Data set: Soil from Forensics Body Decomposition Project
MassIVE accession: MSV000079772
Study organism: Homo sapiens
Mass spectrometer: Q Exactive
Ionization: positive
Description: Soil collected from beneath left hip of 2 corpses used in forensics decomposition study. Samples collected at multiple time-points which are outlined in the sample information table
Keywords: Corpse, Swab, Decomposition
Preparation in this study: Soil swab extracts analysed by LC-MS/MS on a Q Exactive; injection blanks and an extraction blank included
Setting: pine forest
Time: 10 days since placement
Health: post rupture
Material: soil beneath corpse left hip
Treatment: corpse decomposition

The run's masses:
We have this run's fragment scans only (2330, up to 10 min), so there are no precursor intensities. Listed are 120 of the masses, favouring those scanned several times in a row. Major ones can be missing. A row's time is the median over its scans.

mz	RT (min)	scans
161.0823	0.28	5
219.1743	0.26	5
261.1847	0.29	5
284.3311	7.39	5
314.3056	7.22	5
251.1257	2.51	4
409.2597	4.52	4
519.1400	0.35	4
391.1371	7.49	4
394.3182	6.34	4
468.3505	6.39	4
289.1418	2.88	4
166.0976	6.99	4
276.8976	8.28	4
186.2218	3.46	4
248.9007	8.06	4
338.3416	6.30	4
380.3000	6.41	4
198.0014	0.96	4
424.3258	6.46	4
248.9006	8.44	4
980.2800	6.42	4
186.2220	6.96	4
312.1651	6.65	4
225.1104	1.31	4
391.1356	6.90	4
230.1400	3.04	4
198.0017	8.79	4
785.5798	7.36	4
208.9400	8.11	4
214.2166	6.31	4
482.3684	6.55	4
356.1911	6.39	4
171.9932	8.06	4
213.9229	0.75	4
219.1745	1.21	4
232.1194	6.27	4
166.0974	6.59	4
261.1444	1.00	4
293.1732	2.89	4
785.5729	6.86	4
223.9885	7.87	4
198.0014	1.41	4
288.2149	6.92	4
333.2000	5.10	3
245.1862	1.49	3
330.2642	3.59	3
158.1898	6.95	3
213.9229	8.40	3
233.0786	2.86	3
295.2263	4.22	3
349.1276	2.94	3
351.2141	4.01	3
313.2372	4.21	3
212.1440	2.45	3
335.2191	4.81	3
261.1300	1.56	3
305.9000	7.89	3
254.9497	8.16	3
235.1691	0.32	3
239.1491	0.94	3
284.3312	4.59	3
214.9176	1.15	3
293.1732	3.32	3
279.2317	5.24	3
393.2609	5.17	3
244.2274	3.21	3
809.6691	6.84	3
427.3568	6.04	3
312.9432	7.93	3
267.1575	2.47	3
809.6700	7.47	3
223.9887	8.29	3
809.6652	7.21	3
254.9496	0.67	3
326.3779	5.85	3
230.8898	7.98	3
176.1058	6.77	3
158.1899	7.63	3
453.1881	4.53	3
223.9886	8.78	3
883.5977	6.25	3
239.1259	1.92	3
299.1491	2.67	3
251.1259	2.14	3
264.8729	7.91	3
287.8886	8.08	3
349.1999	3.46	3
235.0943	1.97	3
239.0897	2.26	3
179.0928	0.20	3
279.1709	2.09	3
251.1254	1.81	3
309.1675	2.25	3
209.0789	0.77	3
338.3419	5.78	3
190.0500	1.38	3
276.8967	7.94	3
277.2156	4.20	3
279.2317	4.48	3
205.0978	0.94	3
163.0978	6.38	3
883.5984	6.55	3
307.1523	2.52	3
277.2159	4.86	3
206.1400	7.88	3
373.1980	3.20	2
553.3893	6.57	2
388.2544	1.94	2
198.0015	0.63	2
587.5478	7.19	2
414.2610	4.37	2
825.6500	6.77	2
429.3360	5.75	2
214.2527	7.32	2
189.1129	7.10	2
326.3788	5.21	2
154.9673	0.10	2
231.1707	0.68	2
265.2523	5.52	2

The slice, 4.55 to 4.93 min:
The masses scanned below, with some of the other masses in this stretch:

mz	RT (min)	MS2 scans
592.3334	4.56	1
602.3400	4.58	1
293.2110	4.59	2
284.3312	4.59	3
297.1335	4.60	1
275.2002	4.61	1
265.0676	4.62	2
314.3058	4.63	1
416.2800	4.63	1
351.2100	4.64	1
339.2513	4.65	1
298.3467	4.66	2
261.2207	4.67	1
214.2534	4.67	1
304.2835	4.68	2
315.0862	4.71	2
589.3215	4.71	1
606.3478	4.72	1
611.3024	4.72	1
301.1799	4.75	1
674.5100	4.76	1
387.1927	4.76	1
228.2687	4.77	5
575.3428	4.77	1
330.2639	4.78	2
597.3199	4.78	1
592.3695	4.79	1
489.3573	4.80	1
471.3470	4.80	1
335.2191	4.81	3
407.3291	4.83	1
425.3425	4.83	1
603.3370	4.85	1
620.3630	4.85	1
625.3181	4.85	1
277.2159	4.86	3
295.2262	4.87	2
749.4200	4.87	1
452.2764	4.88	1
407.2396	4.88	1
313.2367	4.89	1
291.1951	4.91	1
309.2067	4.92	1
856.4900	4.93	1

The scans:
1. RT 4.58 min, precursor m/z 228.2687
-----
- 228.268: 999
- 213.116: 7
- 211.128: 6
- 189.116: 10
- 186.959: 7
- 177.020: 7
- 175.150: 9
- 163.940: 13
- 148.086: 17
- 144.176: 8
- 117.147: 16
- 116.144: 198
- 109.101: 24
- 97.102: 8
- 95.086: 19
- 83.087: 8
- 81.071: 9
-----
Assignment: The ion is C15H34N+. Class: Organonitrogen compounds. A better scan would help confirm this.

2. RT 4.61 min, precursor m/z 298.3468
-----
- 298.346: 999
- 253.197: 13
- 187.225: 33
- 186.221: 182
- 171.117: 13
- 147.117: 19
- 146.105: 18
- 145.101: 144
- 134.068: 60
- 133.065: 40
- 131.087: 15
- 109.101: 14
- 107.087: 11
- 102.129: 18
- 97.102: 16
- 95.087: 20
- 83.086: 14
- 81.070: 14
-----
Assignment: Assigned ions: 186.221 C12H28N+, 97.102 C7H13+, 83.086 C6H11+. The ion is C20H44N+.

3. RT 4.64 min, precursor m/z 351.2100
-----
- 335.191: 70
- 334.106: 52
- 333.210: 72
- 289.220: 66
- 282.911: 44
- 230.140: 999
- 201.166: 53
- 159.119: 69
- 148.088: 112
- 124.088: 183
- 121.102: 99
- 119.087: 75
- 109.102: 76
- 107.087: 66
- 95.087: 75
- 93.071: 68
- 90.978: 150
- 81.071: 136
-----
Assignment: By mass alone: 121.102 C9H13+, 119.087 C9H11+, 109.102 C8H13+, 95.087 C7H11+, 93.071 C7H9+. Formula: undetermined. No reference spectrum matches.

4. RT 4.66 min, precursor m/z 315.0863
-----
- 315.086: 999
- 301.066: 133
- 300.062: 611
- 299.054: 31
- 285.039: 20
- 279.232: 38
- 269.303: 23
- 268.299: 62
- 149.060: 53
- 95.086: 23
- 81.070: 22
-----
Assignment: [M+H]+ of C17H14O6; a weak lead is Ermanin, COc1ccc(-c2oc3cc(O)cc(O)c3c(=O)c2OC)cc1 or something close to it. Class: Flavonoids.
Chance of each structure for C17H14O6 [M+H]+:
  5% Ermanin, COc1ccc(-c2oc3cc(O)cc(O)c3c(=O)c2OC)cc1
  5% Jaranol, COc1cc(O)c2c(=O)c(OC)c(-c3ccc(O)cc3)oc2c1
  5% Flavone + 2O + 2MeO, COc1c(-c2ccccc2)oc2c(OC)c(O)cc(O)c2c1=O
  85% other

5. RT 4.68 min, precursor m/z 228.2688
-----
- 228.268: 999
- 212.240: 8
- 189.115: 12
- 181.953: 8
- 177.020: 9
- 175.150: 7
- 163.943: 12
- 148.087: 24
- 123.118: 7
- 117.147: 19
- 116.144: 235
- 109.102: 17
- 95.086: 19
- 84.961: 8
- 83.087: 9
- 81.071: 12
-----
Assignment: The ion is C15H34N+. Class: Organonitrogen compounds. A better scan would help confirm this.

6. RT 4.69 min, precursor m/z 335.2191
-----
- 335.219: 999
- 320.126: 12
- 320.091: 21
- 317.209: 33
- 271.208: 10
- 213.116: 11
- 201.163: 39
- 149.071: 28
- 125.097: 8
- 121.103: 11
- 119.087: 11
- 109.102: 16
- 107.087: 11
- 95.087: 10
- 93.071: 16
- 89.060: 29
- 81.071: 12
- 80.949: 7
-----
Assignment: Neutral losses: H2O to 317.209. Fragments: 317.209 C18H30NaO3+, 201.163 C15H21+, 109.102 C8H13+. Tentative composition C18H32NaO4+.

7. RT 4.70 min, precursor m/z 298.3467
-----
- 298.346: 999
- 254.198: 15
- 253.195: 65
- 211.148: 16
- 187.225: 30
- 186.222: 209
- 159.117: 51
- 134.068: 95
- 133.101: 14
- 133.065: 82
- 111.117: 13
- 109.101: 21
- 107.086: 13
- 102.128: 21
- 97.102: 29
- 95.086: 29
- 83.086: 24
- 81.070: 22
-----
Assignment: Tentative composition C20H44N+.

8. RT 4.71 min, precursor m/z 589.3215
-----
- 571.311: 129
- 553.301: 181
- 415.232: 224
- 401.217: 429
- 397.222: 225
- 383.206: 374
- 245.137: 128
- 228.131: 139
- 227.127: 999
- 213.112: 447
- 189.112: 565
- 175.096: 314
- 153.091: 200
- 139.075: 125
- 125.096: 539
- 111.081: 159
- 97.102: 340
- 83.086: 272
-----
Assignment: Neutral losses: H2O to 571.311, 2 H2O to 553.301. Tentative composition C29H49O12+.

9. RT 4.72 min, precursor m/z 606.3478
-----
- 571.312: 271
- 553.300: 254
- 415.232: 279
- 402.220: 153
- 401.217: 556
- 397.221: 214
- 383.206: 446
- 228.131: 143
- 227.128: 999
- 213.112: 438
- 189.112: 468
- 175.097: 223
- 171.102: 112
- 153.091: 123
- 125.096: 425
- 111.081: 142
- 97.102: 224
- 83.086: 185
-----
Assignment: Neutral losses: H2O + NH3 to 571.312. Tentative composition C29H52NO12+.

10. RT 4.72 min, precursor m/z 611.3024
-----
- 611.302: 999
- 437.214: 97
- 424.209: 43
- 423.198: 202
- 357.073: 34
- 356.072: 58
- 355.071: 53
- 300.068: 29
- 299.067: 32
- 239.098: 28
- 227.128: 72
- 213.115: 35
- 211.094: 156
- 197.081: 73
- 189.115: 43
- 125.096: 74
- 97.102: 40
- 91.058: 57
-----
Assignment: Fragments: 423.198 C20H32NaO8+, 211.094 C9H16NaO4+. Tentative composition C29H48NaO12+.

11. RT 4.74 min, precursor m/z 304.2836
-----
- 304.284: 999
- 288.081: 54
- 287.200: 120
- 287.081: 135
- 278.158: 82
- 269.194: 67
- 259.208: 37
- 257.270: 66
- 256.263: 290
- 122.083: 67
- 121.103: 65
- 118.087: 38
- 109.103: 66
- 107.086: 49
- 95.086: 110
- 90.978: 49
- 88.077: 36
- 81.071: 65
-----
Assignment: Tentative composition C17H38NO3+. A better scan would help confirm this.

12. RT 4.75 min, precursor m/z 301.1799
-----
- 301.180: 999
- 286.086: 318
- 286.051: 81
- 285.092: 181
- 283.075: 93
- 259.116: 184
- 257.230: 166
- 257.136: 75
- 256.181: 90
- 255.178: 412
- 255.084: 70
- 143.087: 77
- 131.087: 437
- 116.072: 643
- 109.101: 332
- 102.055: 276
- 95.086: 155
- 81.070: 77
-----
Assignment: The ion is C19H25O3+. A better scan would help confirm this.

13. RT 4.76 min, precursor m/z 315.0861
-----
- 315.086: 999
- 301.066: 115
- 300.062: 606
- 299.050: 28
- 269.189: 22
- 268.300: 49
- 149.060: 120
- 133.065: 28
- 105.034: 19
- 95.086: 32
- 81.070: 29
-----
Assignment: [M+H]+ of C17H14O6; a weak lead is Ermanin, COc1ccc(-c2oc3cc(O)cc(O)c3c(=O)c2OC)cc1 or something close to it. Class: Flavonoids.
Chance of each structure for C17H14O6 [M+H]+:
  6% Ermanin, COc1ccc(-c2oc3cc(O)cc(O)c3c(=O)c2OC)cc1
  6% Jaranol, COc1cc(O)c2c(=O)c(OC)c(-c3ccc(O)cc3)oc2c1
  5% Flavone + 2O + 2MeO, COc1c(-c2ccccc2)oc2c(OC)c(O)cc(O)c2c1=O
  83% other

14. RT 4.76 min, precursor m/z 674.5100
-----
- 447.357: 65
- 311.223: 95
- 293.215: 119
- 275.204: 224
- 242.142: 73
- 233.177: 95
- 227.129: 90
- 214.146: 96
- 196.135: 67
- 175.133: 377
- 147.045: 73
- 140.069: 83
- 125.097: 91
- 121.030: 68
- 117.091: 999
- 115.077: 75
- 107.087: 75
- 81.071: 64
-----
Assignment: By mass alone: 125.097 C8H13O+, 115.077 C6H11O2+, 107.087 C8H11+. Formula: undetermined. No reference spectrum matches.

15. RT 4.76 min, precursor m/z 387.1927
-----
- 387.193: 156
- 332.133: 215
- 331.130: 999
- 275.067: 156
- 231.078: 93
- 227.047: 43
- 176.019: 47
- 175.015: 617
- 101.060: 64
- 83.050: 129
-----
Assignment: Neutral losses: C4H8 to 331.130. Tentative composition C21H27N2O5+. A better scan would help confirm this.

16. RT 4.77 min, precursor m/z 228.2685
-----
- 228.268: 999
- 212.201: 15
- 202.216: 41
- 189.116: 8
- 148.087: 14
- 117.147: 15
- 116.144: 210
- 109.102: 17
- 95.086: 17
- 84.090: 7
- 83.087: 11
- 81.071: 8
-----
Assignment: The ion is C15H34N+. Class: Organonitrogen compounds. A better scan would help confirm this.

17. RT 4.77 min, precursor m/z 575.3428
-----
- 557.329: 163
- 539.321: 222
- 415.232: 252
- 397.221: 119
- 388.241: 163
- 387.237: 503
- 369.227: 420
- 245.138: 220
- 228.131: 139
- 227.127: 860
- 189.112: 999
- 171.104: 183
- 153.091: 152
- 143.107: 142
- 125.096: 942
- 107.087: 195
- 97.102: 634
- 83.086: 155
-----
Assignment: Neutral losses: 2 H2O to 539.321. Tentative composition C29H51O11+.

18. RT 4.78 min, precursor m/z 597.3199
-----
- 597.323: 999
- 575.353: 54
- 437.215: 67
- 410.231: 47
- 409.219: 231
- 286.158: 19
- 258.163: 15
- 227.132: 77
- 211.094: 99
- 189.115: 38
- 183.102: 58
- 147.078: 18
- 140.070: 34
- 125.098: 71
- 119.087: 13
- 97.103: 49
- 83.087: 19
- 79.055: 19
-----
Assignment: Fragments: 409.219 C20H34NaO7+, 211.094 C9H16NaO4+. Tentative composition C29H50NaO11+.

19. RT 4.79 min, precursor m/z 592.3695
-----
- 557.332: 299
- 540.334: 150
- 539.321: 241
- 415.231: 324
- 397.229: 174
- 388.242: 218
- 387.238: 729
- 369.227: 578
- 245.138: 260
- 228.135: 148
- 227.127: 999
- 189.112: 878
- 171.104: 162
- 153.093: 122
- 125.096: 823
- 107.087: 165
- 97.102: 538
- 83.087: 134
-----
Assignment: Peaks explained: 227.127 C12H19O4+, 189.112 C9H17O4+, 125.096 C8H13O+. Likely formula C29H50O11 ([M+NH4]+, ion C29H54NO11+).

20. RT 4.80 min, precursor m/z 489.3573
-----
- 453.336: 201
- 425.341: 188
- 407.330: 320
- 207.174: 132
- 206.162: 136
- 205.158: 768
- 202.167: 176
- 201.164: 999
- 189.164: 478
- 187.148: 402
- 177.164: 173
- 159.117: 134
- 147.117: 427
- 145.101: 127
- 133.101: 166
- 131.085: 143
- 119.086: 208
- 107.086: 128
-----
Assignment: C30H48O5, seen as [M+H]+. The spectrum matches euscaphic acid, CC1CCC2(C(=O)O)CCC3(C)C(=CCC4C5(C)CC(O)C(O)C(C)(C)C5CCC43C)C2C1(C)O (MSI level 2). Alternative with the same formula: arjunic acid (CC1(C)CCC2(C(=O)O)CCC3(C)C(=CCC4C5(C)CC(O)C(O)C(C)(C)C5CCC43C)C2C1O). Belongs to Prenol lipids.

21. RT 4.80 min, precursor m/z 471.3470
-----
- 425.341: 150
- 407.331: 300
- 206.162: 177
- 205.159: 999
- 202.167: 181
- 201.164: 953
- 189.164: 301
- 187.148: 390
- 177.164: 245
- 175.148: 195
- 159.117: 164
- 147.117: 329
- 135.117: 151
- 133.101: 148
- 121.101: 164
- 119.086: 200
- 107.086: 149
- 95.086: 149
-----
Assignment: Comes out with scan 20, and together they fit one molecule, C30H48O5, as [M+H]+ there and [M+H-H2O]+ here. So this ion is probably C30H47O4+.

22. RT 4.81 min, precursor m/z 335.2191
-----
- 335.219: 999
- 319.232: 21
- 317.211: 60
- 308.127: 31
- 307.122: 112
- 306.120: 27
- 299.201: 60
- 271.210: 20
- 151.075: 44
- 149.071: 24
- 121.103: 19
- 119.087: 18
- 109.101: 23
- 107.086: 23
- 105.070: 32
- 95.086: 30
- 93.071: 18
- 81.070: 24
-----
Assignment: Tentative composition C18H32NaO4+.

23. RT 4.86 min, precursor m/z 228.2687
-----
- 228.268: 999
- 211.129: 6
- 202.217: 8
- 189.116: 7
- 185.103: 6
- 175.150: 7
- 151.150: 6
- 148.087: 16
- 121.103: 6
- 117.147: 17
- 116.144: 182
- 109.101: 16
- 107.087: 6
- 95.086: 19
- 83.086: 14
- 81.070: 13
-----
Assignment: The ion is C15H34N+. Class: Organonitrogen compounds. A better scan would help confirm this.

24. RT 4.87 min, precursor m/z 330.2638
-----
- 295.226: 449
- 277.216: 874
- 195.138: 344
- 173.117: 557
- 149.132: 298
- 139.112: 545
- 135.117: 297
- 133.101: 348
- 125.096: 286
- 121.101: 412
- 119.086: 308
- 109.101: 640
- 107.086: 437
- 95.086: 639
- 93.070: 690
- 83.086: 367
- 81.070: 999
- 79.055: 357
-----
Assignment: Peaks explained: 277.216 C18H29O2+, 81.070 C6H9+. Likely formula C18H32O4 ([M+NH4]+, ion C18H36NO4+).

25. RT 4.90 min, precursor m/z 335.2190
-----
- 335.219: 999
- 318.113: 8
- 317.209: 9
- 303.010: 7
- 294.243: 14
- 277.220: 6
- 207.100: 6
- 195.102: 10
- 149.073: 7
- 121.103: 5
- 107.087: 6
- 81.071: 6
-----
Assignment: Elutes with scan 24, and together they fit one molecule, C18H32O4, as [M+NH4]+ there and [M+Na]+ here. That would make the ion C18H32NaO4+.

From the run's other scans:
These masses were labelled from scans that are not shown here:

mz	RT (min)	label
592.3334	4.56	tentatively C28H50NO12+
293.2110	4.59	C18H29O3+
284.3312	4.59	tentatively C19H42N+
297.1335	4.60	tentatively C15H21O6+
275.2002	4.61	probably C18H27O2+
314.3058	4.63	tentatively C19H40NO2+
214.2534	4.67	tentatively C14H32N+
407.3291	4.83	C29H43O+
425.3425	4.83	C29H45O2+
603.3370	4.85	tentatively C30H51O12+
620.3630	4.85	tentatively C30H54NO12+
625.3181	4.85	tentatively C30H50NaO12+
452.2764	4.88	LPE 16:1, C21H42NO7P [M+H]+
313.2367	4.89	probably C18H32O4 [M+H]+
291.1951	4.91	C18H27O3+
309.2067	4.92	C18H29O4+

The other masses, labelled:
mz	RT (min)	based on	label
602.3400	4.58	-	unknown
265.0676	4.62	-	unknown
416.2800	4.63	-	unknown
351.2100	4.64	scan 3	unknown
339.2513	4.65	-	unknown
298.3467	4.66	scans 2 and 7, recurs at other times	probably C20H44N+ (perhaps background, or a peak's tail)
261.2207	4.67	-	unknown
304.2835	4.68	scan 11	tentatively C17H38NO3+
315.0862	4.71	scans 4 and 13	tentatively Ermanin or an isomer, C17H14O6 [M+H]+
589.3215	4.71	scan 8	tentatively C29H49O12+
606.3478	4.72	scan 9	tentatively C29H52NO12+
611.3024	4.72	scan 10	tentatively C29H48NaO12+
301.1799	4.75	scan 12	probably C19H25O3+
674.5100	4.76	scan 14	unknown
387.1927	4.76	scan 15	tentatively C21H27N2O5+
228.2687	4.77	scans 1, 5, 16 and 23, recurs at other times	probably C15H34N+ (perhaps background, or a peak's tail)
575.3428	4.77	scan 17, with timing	probably [M+H]+ of the molecule that gives 592.3695 (C29H50O11)
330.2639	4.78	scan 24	probably C18H32O4 [M+NH4]+
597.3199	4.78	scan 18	tentatively C29H50NaO11+
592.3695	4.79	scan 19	probably C29H50O11 [M+NH4]+
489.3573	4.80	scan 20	putatively euscaphic acid or an isomer, C30H48O5 [M+H]+
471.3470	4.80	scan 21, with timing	probably [M+H-H2O]+ of the molecule that gives 489.3573 (putatively euscaphic acid or an isomer)
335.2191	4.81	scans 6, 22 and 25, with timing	probably [M+Na]+ of the molecule that gives 330.2639 (C18H32O4)
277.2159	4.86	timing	probably [M+H-2H2O]+ of the molecule that gives 313.2367 (C18H32O4)
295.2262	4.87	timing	probably [M+H-H2O]+ of the molecule that gives 313.2367 (C18H32O4)
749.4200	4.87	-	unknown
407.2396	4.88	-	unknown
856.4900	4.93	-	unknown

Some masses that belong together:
- At 4.78 min, 2 masses probably come from one molecule, C18H32O4: 330.2639 [M+NH4]+ and 335.2191 [M+Na]+.
- At 4.79 min, 2 masses probably come from one molecule, C29H50O11: 592.3695 [M+NH4]+ and 575.3428 [M+H]+.
- At 4.80 min, 2 masses probably come from one molecule, putatively euscaphic acid or an isomer (C30H48O5): 489.3573 [M+H]+ and 471.3470 [M+H-H2O]+.
- At 4.89 min, 3 masses probably come from one molecule, C18H32O4: 313.2367 [M+H]+, 295.2262 [M+H-H2O]+ and 277.2159 [M+H-2H2O]+.